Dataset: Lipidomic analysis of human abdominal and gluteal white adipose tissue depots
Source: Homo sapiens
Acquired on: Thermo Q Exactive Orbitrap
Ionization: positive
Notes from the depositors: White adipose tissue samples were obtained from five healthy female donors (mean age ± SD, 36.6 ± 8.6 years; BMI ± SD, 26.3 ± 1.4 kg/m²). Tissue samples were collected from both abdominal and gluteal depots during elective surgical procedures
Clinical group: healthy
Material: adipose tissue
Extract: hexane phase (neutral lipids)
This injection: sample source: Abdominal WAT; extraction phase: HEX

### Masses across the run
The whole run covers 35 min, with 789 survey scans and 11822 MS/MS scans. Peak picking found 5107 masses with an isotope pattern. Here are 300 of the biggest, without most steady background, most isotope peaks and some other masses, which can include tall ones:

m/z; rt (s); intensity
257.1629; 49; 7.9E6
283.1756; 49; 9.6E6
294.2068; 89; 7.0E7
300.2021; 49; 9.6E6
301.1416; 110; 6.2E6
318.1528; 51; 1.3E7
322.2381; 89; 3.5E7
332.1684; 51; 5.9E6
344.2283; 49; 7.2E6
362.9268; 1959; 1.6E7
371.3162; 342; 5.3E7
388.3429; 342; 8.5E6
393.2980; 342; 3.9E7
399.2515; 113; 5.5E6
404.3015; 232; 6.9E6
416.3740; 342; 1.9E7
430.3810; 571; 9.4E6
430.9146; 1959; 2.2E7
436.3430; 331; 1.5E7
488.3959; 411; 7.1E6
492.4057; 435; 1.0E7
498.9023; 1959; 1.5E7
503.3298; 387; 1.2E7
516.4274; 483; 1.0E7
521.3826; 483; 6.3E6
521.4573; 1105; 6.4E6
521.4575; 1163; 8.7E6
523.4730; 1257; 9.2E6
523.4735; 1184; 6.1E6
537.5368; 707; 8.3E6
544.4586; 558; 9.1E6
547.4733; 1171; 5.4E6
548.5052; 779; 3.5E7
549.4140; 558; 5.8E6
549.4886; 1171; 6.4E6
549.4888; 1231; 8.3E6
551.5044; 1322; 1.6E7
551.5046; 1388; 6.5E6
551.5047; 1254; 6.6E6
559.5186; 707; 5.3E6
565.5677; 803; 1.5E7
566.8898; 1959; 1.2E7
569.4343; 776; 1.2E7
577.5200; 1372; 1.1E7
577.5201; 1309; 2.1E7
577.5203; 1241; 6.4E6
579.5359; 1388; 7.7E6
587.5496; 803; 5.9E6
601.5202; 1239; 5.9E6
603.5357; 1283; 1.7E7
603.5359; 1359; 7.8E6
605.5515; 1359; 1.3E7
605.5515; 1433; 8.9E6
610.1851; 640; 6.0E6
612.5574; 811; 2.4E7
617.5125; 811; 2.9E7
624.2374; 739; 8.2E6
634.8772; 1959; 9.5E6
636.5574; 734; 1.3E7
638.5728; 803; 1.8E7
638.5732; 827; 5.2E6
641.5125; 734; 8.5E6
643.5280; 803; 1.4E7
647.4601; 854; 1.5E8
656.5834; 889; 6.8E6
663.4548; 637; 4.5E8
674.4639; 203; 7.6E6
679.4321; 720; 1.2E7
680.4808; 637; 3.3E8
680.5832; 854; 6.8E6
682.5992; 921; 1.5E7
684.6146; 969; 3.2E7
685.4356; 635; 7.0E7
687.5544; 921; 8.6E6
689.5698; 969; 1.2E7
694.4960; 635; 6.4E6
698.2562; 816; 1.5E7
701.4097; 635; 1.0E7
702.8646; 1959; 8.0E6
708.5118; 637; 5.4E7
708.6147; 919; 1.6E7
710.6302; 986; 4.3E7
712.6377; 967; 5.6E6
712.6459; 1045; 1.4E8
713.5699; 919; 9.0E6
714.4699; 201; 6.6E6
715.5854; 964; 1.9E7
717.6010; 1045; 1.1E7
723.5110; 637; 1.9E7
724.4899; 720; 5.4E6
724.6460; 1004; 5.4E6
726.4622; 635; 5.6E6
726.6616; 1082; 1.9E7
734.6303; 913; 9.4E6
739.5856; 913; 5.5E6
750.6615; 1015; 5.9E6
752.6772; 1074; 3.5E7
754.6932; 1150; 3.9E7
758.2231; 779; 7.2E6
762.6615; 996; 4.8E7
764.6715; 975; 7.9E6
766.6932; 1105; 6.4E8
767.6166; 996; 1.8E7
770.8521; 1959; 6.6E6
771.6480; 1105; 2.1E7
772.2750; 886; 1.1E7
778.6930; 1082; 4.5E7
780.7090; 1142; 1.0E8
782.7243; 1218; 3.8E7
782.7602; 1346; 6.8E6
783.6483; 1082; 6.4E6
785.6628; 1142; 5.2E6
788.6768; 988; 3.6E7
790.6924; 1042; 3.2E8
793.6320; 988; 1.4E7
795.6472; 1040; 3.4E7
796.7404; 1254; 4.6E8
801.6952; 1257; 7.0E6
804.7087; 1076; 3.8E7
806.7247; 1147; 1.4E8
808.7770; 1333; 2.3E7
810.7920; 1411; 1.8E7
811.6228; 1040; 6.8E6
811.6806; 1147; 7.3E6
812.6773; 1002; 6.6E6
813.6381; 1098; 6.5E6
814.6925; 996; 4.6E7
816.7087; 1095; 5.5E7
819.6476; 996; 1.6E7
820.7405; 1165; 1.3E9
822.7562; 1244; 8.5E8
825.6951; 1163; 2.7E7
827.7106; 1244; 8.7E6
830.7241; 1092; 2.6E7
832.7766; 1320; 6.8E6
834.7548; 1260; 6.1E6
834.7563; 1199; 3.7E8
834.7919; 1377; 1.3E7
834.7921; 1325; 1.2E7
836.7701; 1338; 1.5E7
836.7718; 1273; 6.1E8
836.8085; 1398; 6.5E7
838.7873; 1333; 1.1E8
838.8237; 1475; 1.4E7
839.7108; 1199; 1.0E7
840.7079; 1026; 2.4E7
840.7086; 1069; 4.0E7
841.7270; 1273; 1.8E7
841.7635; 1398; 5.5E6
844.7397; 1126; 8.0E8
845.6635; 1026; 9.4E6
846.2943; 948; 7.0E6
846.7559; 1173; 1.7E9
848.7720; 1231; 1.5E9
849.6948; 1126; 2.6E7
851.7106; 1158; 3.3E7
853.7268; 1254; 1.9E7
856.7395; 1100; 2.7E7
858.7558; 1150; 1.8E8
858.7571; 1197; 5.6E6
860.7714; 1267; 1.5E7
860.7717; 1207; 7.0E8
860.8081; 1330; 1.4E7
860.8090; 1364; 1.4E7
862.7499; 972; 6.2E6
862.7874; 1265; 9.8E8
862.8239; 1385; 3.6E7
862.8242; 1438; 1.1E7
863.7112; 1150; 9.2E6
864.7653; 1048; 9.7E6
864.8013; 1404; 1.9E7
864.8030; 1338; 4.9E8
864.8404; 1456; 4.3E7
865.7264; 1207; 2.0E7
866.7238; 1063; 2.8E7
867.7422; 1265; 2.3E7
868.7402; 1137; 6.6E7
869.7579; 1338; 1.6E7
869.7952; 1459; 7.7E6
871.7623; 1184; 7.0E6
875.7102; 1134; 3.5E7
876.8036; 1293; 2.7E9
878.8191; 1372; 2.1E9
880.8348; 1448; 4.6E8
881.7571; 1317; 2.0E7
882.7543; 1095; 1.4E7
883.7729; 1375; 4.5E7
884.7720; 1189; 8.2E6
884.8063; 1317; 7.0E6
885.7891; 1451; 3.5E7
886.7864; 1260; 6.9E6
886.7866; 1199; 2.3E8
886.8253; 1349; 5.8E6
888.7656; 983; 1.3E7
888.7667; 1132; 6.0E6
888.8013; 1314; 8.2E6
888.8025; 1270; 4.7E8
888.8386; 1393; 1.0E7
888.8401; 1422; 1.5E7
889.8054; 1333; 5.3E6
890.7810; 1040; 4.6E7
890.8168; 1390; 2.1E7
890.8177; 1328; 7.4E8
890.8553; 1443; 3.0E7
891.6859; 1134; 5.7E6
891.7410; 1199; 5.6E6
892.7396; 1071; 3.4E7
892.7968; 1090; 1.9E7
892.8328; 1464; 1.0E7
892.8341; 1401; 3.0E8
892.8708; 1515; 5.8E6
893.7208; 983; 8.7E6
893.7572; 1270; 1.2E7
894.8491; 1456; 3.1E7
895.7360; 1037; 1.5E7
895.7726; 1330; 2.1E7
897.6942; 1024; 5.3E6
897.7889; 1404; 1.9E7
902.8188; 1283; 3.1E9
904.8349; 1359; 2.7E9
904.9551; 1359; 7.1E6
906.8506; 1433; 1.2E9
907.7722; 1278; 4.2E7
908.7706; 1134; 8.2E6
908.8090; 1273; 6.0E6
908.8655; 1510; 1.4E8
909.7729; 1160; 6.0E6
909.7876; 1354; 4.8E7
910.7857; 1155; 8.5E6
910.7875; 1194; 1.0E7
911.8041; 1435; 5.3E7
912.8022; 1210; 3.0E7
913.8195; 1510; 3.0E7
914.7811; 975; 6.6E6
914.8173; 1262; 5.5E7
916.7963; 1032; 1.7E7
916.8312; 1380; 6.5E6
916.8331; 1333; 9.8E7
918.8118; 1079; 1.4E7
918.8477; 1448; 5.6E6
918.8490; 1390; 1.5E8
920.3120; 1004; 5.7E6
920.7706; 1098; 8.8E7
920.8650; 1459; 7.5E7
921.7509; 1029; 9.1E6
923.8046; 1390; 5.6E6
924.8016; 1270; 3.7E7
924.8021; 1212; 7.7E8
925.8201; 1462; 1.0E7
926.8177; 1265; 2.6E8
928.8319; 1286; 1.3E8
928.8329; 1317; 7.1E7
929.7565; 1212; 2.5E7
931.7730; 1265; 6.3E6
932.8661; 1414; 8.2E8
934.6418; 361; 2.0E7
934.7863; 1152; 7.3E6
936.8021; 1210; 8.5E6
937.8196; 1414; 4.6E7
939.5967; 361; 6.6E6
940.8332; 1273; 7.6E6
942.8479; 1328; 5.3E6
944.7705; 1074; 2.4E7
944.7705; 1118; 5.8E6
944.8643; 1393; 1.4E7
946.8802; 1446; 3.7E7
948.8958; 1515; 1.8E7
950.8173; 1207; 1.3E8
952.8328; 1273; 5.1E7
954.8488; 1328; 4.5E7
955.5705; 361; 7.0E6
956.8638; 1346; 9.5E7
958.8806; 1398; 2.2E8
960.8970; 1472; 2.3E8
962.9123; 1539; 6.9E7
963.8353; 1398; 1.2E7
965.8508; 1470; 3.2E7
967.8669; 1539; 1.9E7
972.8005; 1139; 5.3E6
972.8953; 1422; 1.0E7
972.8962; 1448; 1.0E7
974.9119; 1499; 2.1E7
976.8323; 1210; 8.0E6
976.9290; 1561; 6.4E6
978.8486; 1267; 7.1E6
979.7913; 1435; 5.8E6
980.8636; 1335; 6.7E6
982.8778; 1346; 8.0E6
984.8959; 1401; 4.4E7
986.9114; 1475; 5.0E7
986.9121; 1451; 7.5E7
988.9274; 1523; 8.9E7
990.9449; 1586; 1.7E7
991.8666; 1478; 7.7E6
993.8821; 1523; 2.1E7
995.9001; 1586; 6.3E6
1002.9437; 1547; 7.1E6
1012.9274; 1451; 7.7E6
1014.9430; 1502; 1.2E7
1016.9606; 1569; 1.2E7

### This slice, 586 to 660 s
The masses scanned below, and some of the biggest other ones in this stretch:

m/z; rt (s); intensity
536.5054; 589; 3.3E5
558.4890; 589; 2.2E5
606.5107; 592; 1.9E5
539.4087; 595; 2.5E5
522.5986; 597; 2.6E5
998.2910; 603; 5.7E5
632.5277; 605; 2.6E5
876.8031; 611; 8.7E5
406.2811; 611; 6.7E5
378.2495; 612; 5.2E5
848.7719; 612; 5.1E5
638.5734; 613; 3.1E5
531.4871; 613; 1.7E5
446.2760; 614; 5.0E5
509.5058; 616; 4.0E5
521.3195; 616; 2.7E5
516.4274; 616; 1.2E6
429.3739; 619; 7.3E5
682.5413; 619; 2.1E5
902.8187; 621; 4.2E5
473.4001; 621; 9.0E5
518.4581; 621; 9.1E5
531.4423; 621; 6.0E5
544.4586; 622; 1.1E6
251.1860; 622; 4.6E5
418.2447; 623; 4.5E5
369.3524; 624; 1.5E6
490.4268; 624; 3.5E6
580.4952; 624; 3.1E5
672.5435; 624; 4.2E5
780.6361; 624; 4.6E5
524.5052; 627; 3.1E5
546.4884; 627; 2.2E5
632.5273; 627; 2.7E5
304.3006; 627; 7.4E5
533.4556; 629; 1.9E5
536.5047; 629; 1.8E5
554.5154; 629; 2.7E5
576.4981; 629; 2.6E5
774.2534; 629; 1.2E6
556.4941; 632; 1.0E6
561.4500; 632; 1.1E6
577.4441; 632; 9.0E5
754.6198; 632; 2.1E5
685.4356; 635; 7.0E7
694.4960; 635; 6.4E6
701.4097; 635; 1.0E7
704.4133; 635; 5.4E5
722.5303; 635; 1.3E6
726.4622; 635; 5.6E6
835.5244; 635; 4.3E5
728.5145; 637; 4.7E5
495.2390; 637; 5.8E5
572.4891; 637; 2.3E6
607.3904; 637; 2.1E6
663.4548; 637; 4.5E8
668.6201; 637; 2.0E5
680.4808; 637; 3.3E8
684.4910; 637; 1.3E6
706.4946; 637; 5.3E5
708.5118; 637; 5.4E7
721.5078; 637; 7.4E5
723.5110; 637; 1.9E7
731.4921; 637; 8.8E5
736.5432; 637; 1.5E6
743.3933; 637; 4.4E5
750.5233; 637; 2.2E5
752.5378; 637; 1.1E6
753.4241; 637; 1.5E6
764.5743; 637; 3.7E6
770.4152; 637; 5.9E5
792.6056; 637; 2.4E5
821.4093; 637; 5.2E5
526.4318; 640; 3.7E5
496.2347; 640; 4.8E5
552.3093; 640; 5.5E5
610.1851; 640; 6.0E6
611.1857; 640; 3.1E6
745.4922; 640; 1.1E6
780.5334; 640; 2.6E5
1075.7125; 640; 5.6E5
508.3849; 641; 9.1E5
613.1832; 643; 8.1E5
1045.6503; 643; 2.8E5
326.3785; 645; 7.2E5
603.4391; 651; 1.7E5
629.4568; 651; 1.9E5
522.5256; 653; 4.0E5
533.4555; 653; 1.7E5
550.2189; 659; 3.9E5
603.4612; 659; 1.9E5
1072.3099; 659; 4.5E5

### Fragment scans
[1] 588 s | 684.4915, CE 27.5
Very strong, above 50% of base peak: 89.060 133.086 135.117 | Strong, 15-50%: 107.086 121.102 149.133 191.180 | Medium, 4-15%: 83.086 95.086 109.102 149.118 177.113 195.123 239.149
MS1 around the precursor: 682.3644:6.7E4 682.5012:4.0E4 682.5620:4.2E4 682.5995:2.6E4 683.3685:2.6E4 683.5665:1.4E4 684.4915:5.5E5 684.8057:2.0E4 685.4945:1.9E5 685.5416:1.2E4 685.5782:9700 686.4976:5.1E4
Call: Likely formula C34H66O12 ([M+NH4]+, ion C34H70NO12+).
Possible structures for C34H66O12 [M+NH4]+ (probability):
- CC(C)CC(C)(C#CC(C)(CC(C)C)OCCOCCOCCOCCOCCO)OCCOCCOCCOCCOCCO, p=0.35
- something else, p=0.65
Peak assignments:
- 239.149 = C10H23O6+
- 195.123 = C8H19O5+
- 191.180 = C14H23+
- 177.113 = C8H17O4+
- 133.086 = C6H13O3+
- 109.102 = C8H13+
- 107.086 = C8H11+
- 95.086 = C7H11+
- 89.060 = C4H9O2+
- 83.086 = C6H11+

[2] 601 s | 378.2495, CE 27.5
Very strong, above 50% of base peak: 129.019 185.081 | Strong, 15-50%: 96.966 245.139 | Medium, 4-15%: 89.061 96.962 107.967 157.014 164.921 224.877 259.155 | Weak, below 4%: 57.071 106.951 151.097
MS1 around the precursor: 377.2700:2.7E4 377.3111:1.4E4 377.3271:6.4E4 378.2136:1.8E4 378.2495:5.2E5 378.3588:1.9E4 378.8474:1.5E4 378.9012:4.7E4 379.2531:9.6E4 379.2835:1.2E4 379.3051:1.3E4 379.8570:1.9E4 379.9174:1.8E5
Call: Likely Tributyl citrate, CCCCOC(=O)CC(O)(CC(=O)OCCCC)C(=O)OCCCC (C18H32O7, [M+NH4]+). Likely class: Carboxylic acids and derivatives.
Possible structures for C18H32O7 [M+NH4]+ (probability):
- Tributyl citrate, CCCCOC(=O)CC(O)(CC(=O)OCCCC)C(=O)OCCCC, p=0.71
- tris(2-methylpropyl) 2-hydroxypropane-1,2,3-tricarboxylate, CC(C)COC(=O)CC(O)(CC(=O)OCC(C)C)C(=O)OCC(C)C, p=0.05
- dibutyl 2-(1-butylperoxyethenyl)-2-hydroxybutanedioate, C=C(OOCCCC)C(O)(CC(=O)OCCCC)C(=O)OCCCC, p=0.03
- something else, p=0.21
Peak assignments:
- 259.155 = C13H23O5+ loss of C5H13NO2
- 245.139 = C12H21O5+ from *C(O)(CC(=O)OCCCC)C(=O)OCCCC
- 185.081 = C9H13O4+
- 157.014 = C6H5O5+
- 129.019 = C5H5O4+
- 89.061 = C4H9O2+

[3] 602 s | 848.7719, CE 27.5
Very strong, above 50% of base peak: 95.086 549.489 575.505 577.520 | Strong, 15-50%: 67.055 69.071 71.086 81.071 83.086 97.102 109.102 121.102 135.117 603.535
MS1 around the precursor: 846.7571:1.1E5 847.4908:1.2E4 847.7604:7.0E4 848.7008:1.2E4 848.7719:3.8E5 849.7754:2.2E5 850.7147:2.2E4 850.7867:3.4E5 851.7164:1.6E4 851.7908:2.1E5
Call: Level 3: TG 50:2 | C53H98O6 | [M+NH4]+. Sum composition; the individual chains are not resolved.
Peak assignments:
- 577.520 = C37H69O4+
- 575.505 = C37H67O4+
- 549.489 = C35H65O4+
- 109.102 = C8H13+
- 97.102 = C7H13+
- 95.086 = C7H11+
- 83.086 = C6H11+
- 81.071 = C6H9+
- 71.086 = C5H11+
- 69.071 = C5H9+
- 67.055 = C5H7+

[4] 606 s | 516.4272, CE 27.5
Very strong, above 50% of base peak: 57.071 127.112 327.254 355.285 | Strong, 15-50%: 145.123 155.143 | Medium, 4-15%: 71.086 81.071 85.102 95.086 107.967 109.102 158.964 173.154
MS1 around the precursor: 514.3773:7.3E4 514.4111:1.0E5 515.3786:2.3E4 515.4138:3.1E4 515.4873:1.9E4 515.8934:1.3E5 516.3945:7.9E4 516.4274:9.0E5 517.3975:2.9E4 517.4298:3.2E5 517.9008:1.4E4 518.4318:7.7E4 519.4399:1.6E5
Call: Likely formula C29H54O6 ([M+NH4]+, ion C29H58NO6+). Likely class: Glycerolipids.
Peak assignments:
- 355.285 = C21H39O4+ loss of C8H19NO2
- 327.254 = C19H35O4+ loss of C10H23NO2
- 173.154 = C10H21O2+
- 155.143 = C10H19O+
- 145.123 = C8H17O2+
- 127.112 = C8H15O+
- 109.102 = C8H13+
- 95.086 = C7H11+
- 85.102 = C6H13+
- 81.071 = C6H9+
- 71.086 = C5H11+
- 57.071 = C4H9+

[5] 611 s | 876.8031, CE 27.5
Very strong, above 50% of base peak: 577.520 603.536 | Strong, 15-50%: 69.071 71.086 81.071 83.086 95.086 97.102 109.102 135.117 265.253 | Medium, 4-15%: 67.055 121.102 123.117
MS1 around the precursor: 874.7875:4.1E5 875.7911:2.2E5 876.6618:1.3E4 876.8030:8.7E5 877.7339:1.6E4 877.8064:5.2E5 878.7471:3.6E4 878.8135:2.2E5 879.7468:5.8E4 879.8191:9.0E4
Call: Level 3: TG 52:2 | C55H102O6 | [M+NH4]+. Sum composition; the individual chains are not resolved.
Peak assignments:
- 603.536 = C39H71O4+
- 577.520 = C37H69O4+
- 265.253 = C18H33O+
- 109.102 = C8H13+
- 97.102 = C7H13+
- 95.086 = C7H11+
- 83.086 = C6H11+
- 81.071 = C6H9+
- 71.086 = C5H11+
- 69.071 = C5H9+
- 67.055 = C5H7+

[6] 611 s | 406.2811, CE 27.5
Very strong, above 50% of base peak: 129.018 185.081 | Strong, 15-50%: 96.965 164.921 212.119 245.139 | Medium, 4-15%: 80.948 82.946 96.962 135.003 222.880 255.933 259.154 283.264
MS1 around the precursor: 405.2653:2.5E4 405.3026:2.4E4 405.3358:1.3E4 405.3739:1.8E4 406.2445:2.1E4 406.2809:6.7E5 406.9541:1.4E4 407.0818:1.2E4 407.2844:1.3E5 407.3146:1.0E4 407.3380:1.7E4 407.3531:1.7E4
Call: Likely formula C20H36O7 ([M+NH4]+, ion C20H40NO7+). Likely class: Carboxylic acids and derivatives.
Possible structures for C20H36O7 [M+NH4]+ (probability):
- CCCCCCOC(=O)C(O)(CC(=O)OCCCC)CC(=O)OCCCC, p=0.20
- CCCCCCOC(=O)CC(O)(CC(=O)OCCCC)C(=O)OCCCC (in silico), p=0.12
- something else, p=0.68
Peak assignments:
- 283.264 = C18H35O2+ loss of C2H5NO5
- 245.139 = C12H21O5+ loss of C8H19NO2
- 185.081 = C9H13O4+
- 129.018 = C5H5O4+

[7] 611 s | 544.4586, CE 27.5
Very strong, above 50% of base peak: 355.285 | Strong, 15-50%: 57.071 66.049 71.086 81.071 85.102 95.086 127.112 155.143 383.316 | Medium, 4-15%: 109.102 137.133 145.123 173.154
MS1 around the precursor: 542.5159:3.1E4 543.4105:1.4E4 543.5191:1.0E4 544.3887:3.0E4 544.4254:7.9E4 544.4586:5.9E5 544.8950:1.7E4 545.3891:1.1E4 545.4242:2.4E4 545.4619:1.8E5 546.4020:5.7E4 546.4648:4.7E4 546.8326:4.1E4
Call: Likely formula C31H58O6 ([M+NH4]+, ion C31H62NO6+). Likely class: Glycerolipids.
Peak assignments:
- 383.316 = C23H43O4+ loss of C8H19NO2
- 355.285 = C21H39O4+ loss of C10H23NO2
- 173.154 = C10H21O2+
- 155.143 = C10H19O+
- 145.123 = C8H17O2+
- 127.112 = C8H15O+
- 109.102 = C8H13+
- 95.086 = C7H11+
- 85.102 = C6H13+
- 81.071 = C6H9+
- 71.086 = C5H11+
- 57.071 = C4H9+

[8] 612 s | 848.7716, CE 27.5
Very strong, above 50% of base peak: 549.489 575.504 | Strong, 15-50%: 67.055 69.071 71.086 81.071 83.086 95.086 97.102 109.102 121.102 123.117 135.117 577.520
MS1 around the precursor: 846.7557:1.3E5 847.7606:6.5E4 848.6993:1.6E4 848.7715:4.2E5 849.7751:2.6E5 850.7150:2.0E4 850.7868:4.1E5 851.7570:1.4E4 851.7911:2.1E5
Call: Lipid: TG 50:2 (C53H98O6, [M+NH4]+). Only the total of carbons and double bonds is known.
Peak assignments:
- 577.520 = C37H69O4+
- 575.504 = C37H67O4+
- 549.489 = C35H65O4+
- 109.102 = C8H13+
- 97.102 = C7H13+
- 95.086 = C7H11+
- 83.086 = C6H11+
- 81.071 = C6H9+
- 71.086 = C5H11+
- 69.071 = C5H9+
- 67.055 = C5H7+

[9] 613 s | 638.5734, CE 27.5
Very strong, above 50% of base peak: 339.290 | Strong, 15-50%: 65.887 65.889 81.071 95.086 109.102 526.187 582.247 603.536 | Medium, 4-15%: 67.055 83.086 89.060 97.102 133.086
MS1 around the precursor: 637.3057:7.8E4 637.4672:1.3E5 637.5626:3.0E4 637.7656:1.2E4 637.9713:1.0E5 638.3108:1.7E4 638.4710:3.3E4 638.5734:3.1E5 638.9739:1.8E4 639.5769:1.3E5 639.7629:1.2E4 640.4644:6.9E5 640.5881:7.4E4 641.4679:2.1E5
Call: Lipid: DG 18:1_18:1 (C39H72O5, [M+NH4]+).
Peak assignments:
- 603.536 = C39H71O4+ loss of H2O + NH3
- 339.290 = C21H39O3+
- 109.102 = C8H13+
- 97.102 = C7H13+
- 95.086 = C7H11+
- 83.086 = C6H11+
- 81.071 = C6H9+
- 67.055 = C5H7+

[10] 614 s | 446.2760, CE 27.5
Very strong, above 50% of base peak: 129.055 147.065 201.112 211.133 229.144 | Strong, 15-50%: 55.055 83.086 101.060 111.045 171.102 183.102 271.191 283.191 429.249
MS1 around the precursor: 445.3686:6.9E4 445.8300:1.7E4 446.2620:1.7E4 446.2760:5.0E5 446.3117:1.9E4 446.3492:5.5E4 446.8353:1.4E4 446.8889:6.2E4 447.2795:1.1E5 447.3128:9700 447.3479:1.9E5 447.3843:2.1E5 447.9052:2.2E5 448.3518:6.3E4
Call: Likely formula C22H36O8 ([M+NH4]+, ion C22H40NO8+).
Possible structures for C22H36O8 [M+NH4]+ (probability):
- O=C1CCCCC(=O)OCCCCOC(=O)CCCCC(=O)OCCCCCCO1 (in silico), p=0.09
- CC1(C)COC(=O)CCCCC(=O)OCC(C)(C)COC(=O)CCCCC(=O)OC1, p=0.04
- O=C1CCCCCCC(=O)OCCCCOC(=O)CCCCC(=O)OCCCCO1 (in silico), p=0.03
- something else, p=0.84
Peak assignments:
- 229.144 = C12H21O4+
- 211.133 = C12H19O3+
- 201.112 = C10H17O4+
- 183.102 = C10H15O3+
- 171.102 = C9H15O3+
- 147.065 = C6H11O4+
- 129.055 = C6H9O3+
- 111.045 = C6H7O2+
- 101.060 = C5H9O2+
- 83.086 = C6H11+
- 55.055 = C4H7+

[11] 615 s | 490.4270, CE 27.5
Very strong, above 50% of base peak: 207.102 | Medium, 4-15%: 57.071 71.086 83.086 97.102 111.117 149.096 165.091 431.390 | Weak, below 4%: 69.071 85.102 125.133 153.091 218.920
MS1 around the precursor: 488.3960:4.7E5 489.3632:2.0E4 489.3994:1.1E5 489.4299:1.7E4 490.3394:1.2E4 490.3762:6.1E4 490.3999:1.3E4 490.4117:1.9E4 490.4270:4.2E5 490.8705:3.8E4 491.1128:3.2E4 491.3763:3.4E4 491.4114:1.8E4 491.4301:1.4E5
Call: Level 2: alpha-TOCHOPHERYL ACETATE | C31H52O3 | [M+NH4]+ | CC(=O)Oc1c(C)c(C)c2c(c1C)CCC(C)(CCCC(C)CCCC(C)CCCC(C)C)O2 Chain, branch and double-bond positions are not determined. (Lipids and lipid-like molecules / Prenol lipids).
Peak assignments:
- 431.390 = C29H51O2+ loss of C2H5NO
- 207.102 = C12H15O3+
- 165.091 = C10H13O2+
- 153.091 = C9H13O2+
- 149.096 = C10H13O+
- 125.133 = C9H17+
- 111.117 = C8H15+
- 97.102 = C7H13+
- 85.102 = C6H13+
- 83.086 = C6H11+
- 71.086 = C5H11+
- 69.071 = C5H9+
- 57.071 = C4H9+

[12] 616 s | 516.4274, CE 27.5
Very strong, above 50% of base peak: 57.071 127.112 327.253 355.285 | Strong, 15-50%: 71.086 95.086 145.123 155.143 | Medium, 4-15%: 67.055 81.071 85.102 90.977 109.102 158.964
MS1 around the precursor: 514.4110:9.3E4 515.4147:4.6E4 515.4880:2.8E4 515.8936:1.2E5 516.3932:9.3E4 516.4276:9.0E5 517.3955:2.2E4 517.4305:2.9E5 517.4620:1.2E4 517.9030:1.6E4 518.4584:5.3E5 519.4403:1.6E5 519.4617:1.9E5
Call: Likely formula C29H54O6 ([M+NH4]+, ion C29H58NO6+). Likely class: Glycerolipids.
Peak assignments:
- 355.285 = C21H39O4+ loss of C8H19NO2
- 327.253 = C19H35O4+ loss of C10H23NO2
- 155.143 = C10H19O+
- 145.123 = C8H17O2+
- 127.112 = C8H15O+
- 109.102 = C8H13+
- 95.086 = C7H11+
- 85.102 = C6H13+
- 81.071 = C6H9+
- 71.086 = C5H11+
- 67.055 = C5H7+
- 57.071 = C4H9+

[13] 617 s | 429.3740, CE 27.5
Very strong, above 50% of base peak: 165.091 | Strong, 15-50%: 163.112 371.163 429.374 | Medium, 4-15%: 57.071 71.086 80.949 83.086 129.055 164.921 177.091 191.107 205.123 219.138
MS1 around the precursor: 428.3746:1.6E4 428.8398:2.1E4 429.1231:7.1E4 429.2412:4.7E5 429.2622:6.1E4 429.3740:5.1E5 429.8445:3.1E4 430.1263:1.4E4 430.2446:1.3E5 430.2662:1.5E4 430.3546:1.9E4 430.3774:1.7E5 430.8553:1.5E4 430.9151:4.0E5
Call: Composition C29H49O2+; not identified further. Likely class: Prenol lipids.
Possible structures (probability):
- Cc1c(C)c2c(c(C)c1O)C=CC(C)(CCCC(C)CCCC(C)CCCC(C)C)O2 as [M+H]+, p=0.12
- Tocopherylquinone, CC1=C(C)C(=O)C(CCC(C)(O)CCCC(C)CCCC(C)CCCC(C)C)=C(C)C1=O as [M+H-H2O]+, p=0.09
- Cc1c(C)c2c(c(C)c1O)CCC(C)(CCCC(C)CCCC(C)CCCC(C)(C)O)O2 as [M+H-H2O]+, p=0.04
- 13-hydroxy-alpha-tocopherol, Cc1c(C)c2c(c(C)c1O)CCC(C)(CCCC(C)CCCC(C)CCCC(C)CO)O2 as [M+H-H2O]+, p=0.03
- something else, p=0.72
Peak assignments:
- 429.374 = C29H49O2+ (precursor)
- 219.138 = C14H19O2+
- 205.123 = C13H17O2+
- 191.107 = C12H15O2+
- 177.091 = C11H13O2+
- 165.091 = C10H13O2+
- 163.112 = C11H15O+
- 83.086 = C6H11+
- 71.086 = C5H11+
- 57.071 = C4H9+

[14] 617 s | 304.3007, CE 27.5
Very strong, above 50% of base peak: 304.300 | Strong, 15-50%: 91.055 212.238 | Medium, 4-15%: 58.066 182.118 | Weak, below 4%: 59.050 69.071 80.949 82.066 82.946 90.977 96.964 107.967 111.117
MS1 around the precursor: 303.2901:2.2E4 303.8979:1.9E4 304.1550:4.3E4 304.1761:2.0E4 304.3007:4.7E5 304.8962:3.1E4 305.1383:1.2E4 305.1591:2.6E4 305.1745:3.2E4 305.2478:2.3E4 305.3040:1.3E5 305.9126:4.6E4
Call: Benzododecinium, CCCCCCCCCCCC[N+](C)(C)Cc1ccccc1 or a close isomer (C21H38N, [M]+). Likely class: Benzene and substituted derivatives.
Peak assignments:
- 304.300 = C21H38N+ (precursor)
- 212.238 = C14H30N+ loss of C7H8
- 111.117 = C8H15+ loss of C13H23N
- 91.055 = C7H7+
- 58.066 = C3H8N+

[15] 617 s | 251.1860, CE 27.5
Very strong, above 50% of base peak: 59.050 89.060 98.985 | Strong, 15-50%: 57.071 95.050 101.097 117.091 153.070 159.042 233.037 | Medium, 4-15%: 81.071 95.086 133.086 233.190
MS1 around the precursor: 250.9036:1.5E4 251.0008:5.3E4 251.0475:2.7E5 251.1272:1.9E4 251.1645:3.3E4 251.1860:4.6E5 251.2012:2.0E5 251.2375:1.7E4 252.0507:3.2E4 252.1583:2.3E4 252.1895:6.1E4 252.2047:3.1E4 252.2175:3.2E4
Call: Likely formula C12H26O5 ([M+H]+, ion C12H27O5+).
Peak assignments:
- 133.086 = C6H13O3+ loss of C6H14O2
- 117.091 = C6H13O2+ loss of C6H14O3
- 101.097 = C6H13O+ loss of C6H14O4
- 95.086 = C7H11+
- 95.050 = C6H7O+
- 89.060 = C4H9O2+ loss of C8H18O3
- 81.071 = C6H9+
- 59.050 = C3H7O+ loss of C9H20O4
- 57.071 = C4H9+ loss of C8H18O5

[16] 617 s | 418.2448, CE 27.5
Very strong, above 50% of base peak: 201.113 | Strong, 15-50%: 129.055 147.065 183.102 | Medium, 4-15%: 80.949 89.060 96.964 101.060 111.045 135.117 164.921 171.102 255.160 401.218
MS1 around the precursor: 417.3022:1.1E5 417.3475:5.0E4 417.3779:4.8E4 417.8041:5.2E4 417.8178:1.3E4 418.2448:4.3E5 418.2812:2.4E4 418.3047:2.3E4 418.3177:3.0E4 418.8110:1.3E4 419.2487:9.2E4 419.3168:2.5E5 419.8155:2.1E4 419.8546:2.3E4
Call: Composition C20H36NO8+; not identified further.
Peak assignments:
- 401.218 = C20H33O8+ loss of NH3
- 255.160 = C14H23O4+ loss of C6H13NO4
- 201.113 = C10H17O4+
- 183.102 = C10H15O3+
- 171.102 = C9H15O3+
- 147.065 = C6H11O4+
- 129.055 = C6H9O3+
- 111.045 = C6H7O2+
- 101.060 = C5H9O2+
- 89.060 = C4H9O2+

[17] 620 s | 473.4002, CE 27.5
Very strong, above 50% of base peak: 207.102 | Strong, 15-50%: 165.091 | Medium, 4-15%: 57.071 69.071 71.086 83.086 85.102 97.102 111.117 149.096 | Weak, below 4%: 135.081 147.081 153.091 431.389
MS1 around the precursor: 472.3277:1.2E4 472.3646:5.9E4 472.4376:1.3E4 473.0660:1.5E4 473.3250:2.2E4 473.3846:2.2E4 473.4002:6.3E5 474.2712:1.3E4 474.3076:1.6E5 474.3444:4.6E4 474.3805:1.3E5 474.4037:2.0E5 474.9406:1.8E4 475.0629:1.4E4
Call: Appears at about the same time as scan 11, and together they fit one molecule, C31H52O3, as [M+NH4]+ there and [M+H]+ here. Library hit: alpha-TOCHOPHERYL ACETATE; C31H52O3; [M+H]+; CC(=O)Oc1c(C)c(C)c2c(c1C)CCC(C)(CCCC(C)CCCC(C)CCCC(C)C)O2. Chain isomers are possible. Belongs to Prenol lipids.
Peak assignments:
- 431.389 = C29H51O2+ loss of C2H2O
- 207.102 = C12H15O3+
- 165.091 = C10H13O2+
- 153.091 = C9H13O2+
- 149.096 = C10H13O+
- 147.081 = C10H11O+
- 135.081 = C9H11O+
- 111.117 = C8H15+
- 97.102 = C7H13+
- 85.102 = C6H13+
- 83.086 = C6H11+
- 71.086 = C5H11+
- 69.071 = C5H9+
- 57.071 = C4H9+

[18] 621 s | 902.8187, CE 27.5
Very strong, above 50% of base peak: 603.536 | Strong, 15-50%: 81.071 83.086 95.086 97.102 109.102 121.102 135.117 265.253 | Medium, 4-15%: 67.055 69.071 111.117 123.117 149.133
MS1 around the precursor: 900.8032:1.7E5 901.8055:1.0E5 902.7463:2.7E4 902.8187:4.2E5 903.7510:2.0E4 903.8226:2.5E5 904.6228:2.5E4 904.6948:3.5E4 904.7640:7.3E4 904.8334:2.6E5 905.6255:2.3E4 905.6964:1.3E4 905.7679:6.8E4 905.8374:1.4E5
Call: [M+NH4]+ of TG 54:3, C57H104O6 (rule-based lipid annotation).
Peak assignments:
- 603.536 = C39H71O4+
- 265.253 = C18H33O+
- 111.117 = C8H15+
- 109.102 = C8H13+
- 97.102 = C7H13+
- 95.086 = C7H11+
- 83.086 = C6H11+
- 81.071 = C6H9+
- 69.071 = C5H9+
- 67.055 = C5H7+

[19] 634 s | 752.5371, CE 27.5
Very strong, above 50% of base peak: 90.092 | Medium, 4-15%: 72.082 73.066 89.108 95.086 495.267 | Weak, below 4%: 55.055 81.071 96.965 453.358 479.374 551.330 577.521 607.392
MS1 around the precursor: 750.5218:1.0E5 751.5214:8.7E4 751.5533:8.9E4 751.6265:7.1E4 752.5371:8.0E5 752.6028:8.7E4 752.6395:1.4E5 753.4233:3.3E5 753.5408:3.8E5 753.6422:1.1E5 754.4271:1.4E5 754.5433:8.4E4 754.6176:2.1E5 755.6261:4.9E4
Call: Low-mass fragments fit 90.092 C4H12NO+, 72.082 C4H10N+. Formula candidates: C48H70N3O4+, score 0.32. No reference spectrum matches.

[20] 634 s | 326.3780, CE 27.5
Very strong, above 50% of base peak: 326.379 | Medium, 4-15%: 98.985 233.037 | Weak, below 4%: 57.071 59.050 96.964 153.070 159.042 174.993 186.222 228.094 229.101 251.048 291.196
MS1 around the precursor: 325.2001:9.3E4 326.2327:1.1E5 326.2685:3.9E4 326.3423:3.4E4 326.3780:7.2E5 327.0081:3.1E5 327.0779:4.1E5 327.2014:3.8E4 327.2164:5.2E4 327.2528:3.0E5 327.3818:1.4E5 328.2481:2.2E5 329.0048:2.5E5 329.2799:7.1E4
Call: Low-mass fragments fit 59.050 C3H7O+, 57.071 C4H9+. No confident formula. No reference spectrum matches.

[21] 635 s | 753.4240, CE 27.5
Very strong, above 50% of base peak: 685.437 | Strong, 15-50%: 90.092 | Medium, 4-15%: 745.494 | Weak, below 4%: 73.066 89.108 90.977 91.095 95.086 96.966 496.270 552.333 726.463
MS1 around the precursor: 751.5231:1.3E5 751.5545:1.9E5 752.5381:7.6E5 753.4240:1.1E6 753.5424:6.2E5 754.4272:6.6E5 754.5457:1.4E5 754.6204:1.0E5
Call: Low-mass fragments fit 90.092 C4H12NO+. Formula candidates: C44H57N4O7+, score 0.11. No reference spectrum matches.

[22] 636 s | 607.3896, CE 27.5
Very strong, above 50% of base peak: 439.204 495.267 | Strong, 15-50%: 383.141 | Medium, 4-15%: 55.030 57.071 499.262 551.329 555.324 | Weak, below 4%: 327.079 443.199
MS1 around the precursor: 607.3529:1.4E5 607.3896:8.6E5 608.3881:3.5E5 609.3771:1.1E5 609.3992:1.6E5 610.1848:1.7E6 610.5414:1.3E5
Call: Likely formula C38H55O4P ([M+H]+, ion C38H56O4P+). Likely class: Organic phosphoric acids and derivatives.
Possible structures for C38H55O4P [M+H]+ (probability):
- CC(C)(C)c1ccc(OP(=O)(Oc2ccc(C(C)(C)C)cc2C(C)(C)C)Oc2ccc(C(C)(C)C)cc2C(C)(C)C)cc1 (in silico), p=0.16
- (2-tert-butylphenyl) bis(2,4-ditert-butylphenyl) phosphate, CC(C)(C)c1ccc(OP(=O)(Oc2ccccc2C(C)(C)C)Oc2ccc(C(C)(C)C)cc2C(C)(C)C)c(C(C)(C)C)c1, p=0.04
- something else, p=0.80
Peak assignments:
- 551.329 = C34H48O4P+ loss of C4H8
- 495.267 = C30H40O4P+ loss of C8H16
- 439.204 = C26H32O4P+ loss of C12H24
- 383.141 = C22H24O4P+
- 57.071 = C4H9+

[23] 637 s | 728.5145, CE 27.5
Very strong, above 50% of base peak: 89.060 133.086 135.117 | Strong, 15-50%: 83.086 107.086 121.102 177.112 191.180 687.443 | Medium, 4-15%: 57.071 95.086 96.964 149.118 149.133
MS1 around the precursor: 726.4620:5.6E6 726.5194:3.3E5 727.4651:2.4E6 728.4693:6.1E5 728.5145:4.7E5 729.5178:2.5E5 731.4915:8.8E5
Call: Ion formula probably C36H74NO13+. This spectrum alone may not be enough to confirm it. The spectrum may be mixed.
Possible structures for C36H70O13 [M+NH4]+ (probability):
- CCCCCCCCCC(=O)OCCOCCOCCOCCOCCOCCOCCOCCOCCOCCOC(=O)CCCCC, p=0.07
- CCCCC(CC)C(=O)OCCOCCOCCOCCOCCOCCOCCOCCOCCOCCOC(=O)C(CC)CCCC, p=0.05
- CCCCCCCC(=O)OCCOCCOCCOCCOCCOCCOCCOCCOCCOCCOC(=O)C(CC)CCCC, p=0.03
- something else, p=0.85
Peak assignments:
- 191.180 = C14H23+
- 177.112 = C8H17O4+
- 133.086 = C6H13O3+
- 107.086 = C8H11+
- 95.086 = C7H11+
- 89.060 = C4H9O2+
- 83.086 = C6H11+
- 57.071 = C4H9+

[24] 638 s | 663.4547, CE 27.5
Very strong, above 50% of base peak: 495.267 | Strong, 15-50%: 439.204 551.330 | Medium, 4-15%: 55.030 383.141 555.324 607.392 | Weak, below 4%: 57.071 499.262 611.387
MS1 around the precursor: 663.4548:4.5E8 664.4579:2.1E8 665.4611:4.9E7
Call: Level 2: Tris(2,4-di-tert-butylphenyl)phosphate | C42H63O4P | [M+H]+ | CC(C)(C)c1cc(C(C)(C)C)ccc1OP(=O)(Oc1ccc(C(C)(C)C)cc1C(C)(C)C)Oc1ccc(C(C)(C)C)cc1C(C)(C)C. Compound class: Organic phosphoric acids and derivatives.
Peak assignments:
- 607.392 = C38H56O4P+ loss of C4H8
- 551.330 = C34H48O4P+ loss of C8H16
- 495.267 = C30H40O4P+ loss of C12H24
- 439.204 = C26H32O4P+
- 383.141 = C22H24O4P+

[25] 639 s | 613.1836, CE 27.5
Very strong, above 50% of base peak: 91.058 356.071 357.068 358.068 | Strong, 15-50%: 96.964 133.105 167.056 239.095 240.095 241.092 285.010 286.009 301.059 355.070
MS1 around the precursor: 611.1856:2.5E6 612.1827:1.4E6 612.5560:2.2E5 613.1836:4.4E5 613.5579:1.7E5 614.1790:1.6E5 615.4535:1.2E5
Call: No confident formula. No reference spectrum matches.

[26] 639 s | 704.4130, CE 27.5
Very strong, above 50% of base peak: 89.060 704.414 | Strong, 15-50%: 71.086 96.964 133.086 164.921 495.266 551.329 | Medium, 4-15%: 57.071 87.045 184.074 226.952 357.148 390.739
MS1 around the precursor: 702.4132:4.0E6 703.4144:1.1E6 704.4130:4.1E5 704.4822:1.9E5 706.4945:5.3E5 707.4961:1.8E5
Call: Low-mass fragments fit 133.086 C6H13O3+, 89.060 C4H9O2+, 87.045 C4H7O2+, 71.086 C5H11+. No confident formula. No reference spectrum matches.

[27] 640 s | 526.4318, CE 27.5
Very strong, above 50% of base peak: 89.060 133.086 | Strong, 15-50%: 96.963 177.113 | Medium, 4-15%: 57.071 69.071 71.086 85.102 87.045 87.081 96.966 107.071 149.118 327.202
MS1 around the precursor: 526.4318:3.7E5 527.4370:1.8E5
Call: Likely formula C27H56O8 ([M+NH4]+, ion C27H60NO8+). Likely class: Organooxygen compounds.
Possible structures for C27H56O8 [M+NH4]+ (probability):
- CCCCCCCCCCCCCOCCOCCOCCOCCOCCOCCOCCO, p=0.13
- CC(C)CCCCCCCCCCOCCOCCOCCOCCOCCOCCOCCO, p=0.07
- CCCCCCCCCCCC(C)OCCOCCOCCOCCOCCOCCOCCO (in silico), p=0.04
- something else, p=0.76
Peak assignments:
- 327.202 = C14H31O8+ loss of C13H29N
- 107.071 = C4H11O3+
- 87.081 = C5H11O+
- 87.045 = C4H7O2+
- 85.102 = C6H13+
- 71.086 = C5H11+
- 69.071 = C5H9+
- 57.071 = C4H9+

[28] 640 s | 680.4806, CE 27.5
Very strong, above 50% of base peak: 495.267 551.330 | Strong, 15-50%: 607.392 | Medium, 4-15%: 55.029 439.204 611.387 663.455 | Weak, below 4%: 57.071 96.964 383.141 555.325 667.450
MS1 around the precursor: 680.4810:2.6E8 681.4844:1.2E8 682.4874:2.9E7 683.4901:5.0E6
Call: Appears at about the same time as scan 24, and the two masses fit one molecule, C42H63O4P, as [M+H]+ there and [M+NH4]+ here. [M+NH4]+ of C42H63O4P; a weak lead is Tris(2,4-di-tert-butylphenyl)phosphate, CC(C)(C)c1ccc(OP(=O)(Oc2ccc(C(C)(C)C)cc2C(C)(C)C)Oc2ccc(C(C)(C)C)cc2C(C)(C)C)c(C(C)(C)C)c1 or something close to it. Likely class: Organic phosphoric acids and derivatives.
Possible structures for C42H63O4P [M+NH4]+ (probability):
- Tris(2,4-di-tert-butylphenyl)phosphate, CC(C)(C)c1ccc(OP(=O)(Oc2ccc(C(C)(C)C)cc2C(C)(C)C)Oc2ccc(C(C)(C)C)cc2C(C)(C)C)c(C(C)(C)C)c1, p=0.41
- something else, p=0.59
Peak assignments:
- 663.455 = C42H64O4P+ loss of NH3
- 607.392 = C38H56O4P+ loss of C4H11N
- 551.330 = C34H48O4P+ loss of C8H19N
- 495.267 = C30H40O4P+ loss of C12H27N
- 439.204 = C26H32O4P+

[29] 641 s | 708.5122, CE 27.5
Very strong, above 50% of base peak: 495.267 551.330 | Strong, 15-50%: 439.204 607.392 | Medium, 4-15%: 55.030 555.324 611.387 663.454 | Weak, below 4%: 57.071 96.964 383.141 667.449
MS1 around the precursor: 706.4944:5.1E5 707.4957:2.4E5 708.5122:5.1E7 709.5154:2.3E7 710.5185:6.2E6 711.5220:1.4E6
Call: Low-mass fragments fit 55.030 C2H3N2+. Formula candidates: C46H66N3O3+, score 0.09. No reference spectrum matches.

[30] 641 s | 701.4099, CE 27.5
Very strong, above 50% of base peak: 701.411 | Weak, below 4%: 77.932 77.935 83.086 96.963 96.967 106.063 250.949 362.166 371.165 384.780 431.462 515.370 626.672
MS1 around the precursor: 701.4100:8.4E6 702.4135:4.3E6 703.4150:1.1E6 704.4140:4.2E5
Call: Comes out with scan 24, and the two masses fit one molecule, C42H63O4P, as [M+H]+ there and [M+K]+ here. The ion is then C42H63KO4P+.

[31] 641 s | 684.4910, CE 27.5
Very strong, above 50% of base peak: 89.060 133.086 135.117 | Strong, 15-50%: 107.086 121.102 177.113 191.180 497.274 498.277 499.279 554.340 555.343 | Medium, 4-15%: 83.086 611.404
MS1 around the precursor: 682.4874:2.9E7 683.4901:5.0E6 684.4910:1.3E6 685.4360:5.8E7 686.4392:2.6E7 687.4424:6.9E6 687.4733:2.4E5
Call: Ion formula probably C34H70NO12+.
Possible structures for C34H66O12 [M+NH4]+ (probability):
- CC(C)CC(C)(C#CC(C)(CC(C)C)OCCOCCOCCOCCOCCO)OCCOCCOCCOCCOCCO, p=0.34
- something else, p=0.66
Peak assignments:
- 611.404 = C30H59O12+ loss of C4H11N
- 191.180 = C14H23+
- 177.113 = C8H17O4+
- 133.086 = C6H13O3+
- 107.086 = C8H11+
- 89.060 = C4H9O2+
- 83.086 = C6H11+

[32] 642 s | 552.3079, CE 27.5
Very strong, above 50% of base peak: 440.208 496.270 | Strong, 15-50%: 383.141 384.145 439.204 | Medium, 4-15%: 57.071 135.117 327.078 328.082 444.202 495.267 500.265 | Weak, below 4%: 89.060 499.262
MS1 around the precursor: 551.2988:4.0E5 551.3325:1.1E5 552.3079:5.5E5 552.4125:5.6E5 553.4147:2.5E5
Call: Formula candidates: C31H42N3O6+, score 0.25. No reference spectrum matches. The spectrum may be mixed.

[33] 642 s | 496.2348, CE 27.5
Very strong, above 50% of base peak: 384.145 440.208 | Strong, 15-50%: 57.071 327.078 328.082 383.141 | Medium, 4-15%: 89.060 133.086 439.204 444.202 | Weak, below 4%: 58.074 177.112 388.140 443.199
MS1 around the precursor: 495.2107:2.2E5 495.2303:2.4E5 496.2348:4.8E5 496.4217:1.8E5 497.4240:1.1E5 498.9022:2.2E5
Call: Low-mass fragments fit 133.086 C6H13O3+, 89.060 C4H9O2+. No confident formula. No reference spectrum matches.

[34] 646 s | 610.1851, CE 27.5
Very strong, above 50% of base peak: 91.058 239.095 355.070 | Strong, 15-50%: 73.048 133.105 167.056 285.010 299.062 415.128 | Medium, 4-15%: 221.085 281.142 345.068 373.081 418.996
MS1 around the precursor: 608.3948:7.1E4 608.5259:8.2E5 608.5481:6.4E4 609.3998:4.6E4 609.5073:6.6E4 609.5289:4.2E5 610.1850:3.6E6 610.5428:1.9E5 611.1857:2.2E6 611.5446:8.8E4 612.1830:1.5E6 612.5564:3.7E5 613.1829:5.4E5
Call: Reads as siloxane background ion.

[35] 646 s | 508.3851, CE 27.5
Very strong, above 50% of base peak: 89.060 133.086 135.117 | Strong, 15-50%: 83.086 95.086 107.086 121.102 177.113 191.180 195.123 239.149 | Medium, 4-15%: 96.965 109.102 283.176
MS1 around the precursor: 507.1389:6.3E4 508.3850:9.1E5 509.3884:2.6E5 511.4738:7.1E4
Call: Likely formula C26H50O8 ([M+NH4]+, ion C26H54NO8+).
Peak assignments:
- 283.176 = C12H27O7+
- 239.149 = C10H23O6+
- 195.123 = C8H19O5+
- 191.180 = C14H23+
- 177.113 = C8H17O4+
- 133.086 = C6H13O3+
- 109.102 = C8H13+
- 107.086 = C8H11+
- 95.086 = C7H11+
- 89.060 = C4H9O2+
- 83.086 = C6H11+

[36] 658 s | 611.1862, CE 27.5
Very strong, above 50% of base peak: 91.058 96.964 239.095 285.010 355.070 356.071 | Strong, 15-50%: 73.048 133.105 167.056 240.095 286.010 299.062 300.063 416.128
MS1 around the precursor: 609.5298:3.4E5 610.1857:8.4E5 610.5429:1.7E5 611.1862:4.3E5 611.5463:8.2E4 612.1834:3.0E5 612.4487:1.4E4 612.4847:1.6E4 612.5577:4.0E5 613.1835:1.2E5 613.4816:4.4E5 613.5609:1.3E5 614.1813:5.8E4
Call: No confident formula. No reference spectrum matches.

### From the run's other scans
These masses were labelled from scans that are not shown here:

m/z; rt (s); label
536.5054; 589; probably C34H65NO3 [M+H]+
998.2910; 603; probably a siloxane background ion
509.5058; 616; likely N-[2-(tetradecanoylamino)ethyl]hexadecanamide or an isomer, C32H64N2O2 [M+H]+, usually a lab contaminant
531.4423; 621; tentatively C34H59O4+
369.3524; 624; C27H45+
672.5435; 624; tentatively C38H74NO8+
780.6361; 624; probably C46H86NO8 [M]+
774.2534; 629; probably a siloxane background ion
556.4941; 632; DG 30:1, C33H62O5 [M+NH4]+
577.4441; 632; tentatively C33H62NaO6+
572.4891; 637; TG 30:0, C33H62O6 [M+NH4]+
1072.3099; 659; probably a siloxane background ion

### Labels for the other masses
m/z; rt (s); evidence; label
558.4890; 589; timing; probably [M+Na]+ of the molecule that gives 536.5054 (C34H65NO3)
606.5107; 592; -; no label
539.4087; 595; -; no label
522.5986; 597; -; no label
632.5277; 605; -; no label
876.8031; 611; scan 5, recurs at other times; TG 52:2, C55H102O6 [M+NH4]+ (perhaps background, or a peak's tail)
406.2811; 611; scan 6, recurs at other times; probably C20H36O7 [M+NH4]+ (perhaps background, or a peak's tail)
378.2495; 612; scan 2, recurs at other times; likely Tributyl citrate, C18H32O7 [M+NH4]+, usually a lab contaminant (perhaps background, or a peak's tail)
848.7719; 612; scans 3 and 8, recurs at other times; TG 50:2, C53H98O6 [M+NH4]+ (perhaps background, or a peak's tail)
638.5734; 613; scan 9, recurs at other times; DG 18:1_18:1, C39H72O5 [M+NH4]+ (perhaps background, or a peak's tail)
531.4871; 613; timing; probably [M+Na]+ of the molecule that gives 509.5058 (C32H64N2O2), usually a lab contaminant
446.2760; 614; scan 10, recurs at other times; probably C22H36O8 [M+NH4]+ (perhaps background, or a peak's tail)
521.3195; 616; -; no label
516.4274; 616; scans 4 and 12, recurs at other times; probably C29H54O6 [M+NH4]+ (perhaps background, or a peak's tail)
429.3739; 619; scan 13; C29H49O2+
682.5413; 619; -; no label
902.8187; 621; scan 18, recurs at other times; TG 54:3, C57H104O6 [M+NH4]+ (perhaps background, or a peak's tail)
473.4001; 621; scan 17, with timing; probably [M+H]+ of the molecule that gives 490.4268 (putatively alpha-TOCHOPHERYL ACETATE or an isomer)
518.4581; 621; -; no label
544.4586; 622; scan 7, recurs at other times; probably C31H58O6 [M+NH4]+ (perhaps background, or a peak's tail)
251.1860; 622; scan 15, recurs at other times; probably C12H26O5 [M+H]+ (perhaps background, or a peak's tail)
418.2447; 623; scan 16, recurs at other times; C20H36NO8+ (perhaps background, or a peak's tail)
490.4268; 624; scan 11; putatively alpha-TOCHOPHERYL ACETATE or an isomer, C31H52O3 [M+NH4]+
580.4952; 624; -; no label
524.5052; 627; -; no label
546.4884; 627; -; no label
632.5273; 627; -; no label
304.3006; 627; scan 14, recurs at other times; Benzododecinium or an isomer, C21H38N [M]+, usually a lab contaminant (perhaps background, or a peak's tail)
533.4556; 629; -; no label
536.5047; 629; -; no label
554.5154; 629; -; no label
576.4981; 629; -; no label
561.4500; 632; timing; probably [M+Na]+ of the molecule that gives 556.4941 (DG 30:1)
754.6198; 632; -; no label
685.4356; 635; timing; probably [M+Na]+ of the molecule that gives 663.4548 (putatively Tris(2,4-di-tert-butylphenyl)phosphate), usually a lab contaminant
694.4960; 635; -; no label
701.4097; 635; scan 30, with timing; probably [M+K]+ of the molecule that gives 663.4548 (putatively Tris(2,4-di-tert-butylphenyl)phosphate), usually a lab contaminant
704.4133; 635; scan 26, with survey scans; probably an isotope peak of 701.4097
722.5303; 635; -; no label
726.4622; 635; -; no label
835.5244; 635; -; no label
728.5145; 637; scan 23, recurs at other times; tentatively C36H74NO13+ (the spectrum may be mixed) (perhaps background, or a peak's tail)
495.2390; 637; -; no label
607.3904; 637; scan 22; probably C38H55O4P [M+H]+
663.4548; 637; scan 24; putatively Tris(2,4-di-tert-butylphenyl)phosphate, C42H63O4P [M+H]+, usually a lab contaminant
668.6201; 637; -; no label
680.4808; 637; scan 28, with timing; probably [M+NH4]+ of the molecule that gives 663.4548 (putatively Tris(2,4-di-tert-butylphenyl)phosphate), usually a lab contaminant
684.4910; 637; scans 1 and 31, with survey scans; probably an isotope peak of 680.4808, and not the ion that its scan alone suggests
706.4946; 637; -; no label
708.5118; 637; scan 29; no label
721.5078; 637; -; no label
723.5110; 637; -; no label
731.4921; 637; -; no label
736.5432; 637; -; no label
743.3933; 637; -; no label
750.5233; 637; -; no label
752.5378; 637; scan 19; no label
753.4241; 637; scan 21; no label
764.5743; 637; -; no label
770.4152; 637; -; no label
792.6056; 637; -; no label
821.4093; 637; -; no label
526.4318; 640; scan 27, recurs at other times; probably C27H56O8 [M+NH4]+ (perhaps background, or a peak's tail)
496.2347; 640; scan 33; no label
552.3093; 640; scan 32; no label
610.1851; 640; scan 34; probably a siloxane background ion
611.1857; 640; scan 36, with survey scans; probably an isotope peak of 610.1851
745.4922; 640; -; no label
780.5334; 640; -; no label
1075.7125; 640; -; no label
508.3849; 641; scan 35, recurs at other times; probably C26H50O8 [M+NH4]+ (perhaps background, or a peak's tail)
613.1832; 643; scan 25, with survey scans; probably an isotope peak of 610.1851
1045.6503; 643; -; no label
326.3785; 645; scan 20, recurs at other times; no label (perhaps background, or a peak's tail)
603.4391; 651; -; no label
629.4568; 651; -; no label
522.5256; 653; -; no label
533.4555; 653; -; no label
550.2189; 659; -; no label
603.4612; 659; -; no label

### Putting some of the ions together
- At 589 s, 2 masses probably come from one molecule, C34H65NO3: 536.5054 [M+H]+ and 558.4890 [M+Na]+.
- At 616 s, 2 masses probably come from one molecule, likely N-[2-(tetradecanoylamino)ethyl]hexadecanamide or an isomer (C32H64N2O2), usually a lab contaminant: 509.5058 [M+H]+ and 531.4871 [M+Na]+.
- At 624 s, 2 masses probably come from one molecule, putatively alpha-TOCHOPHERYL ACETATE or an isomer (C31H52O3): 490.4268 [M+NH4]+ and 473.4001 [M+H]+.
- At 632 s, 2 masses probably come from one molecule, DG 30:1 (C33H62O5): 556.4941 [M+NH4]+ and 561.4500 [M+Na]+.
- At 637 s, 4 masses probably come from one molecule, putatively Tris(2,4-di-tert-butylphenyl)phosphate (C42H63O4P), usually a lab contaminant: 663.4548 [M+H]+, 685.4356 [M+Na]+, 680.4808 [M+NH4]+ and 701.4097 [M+K]+.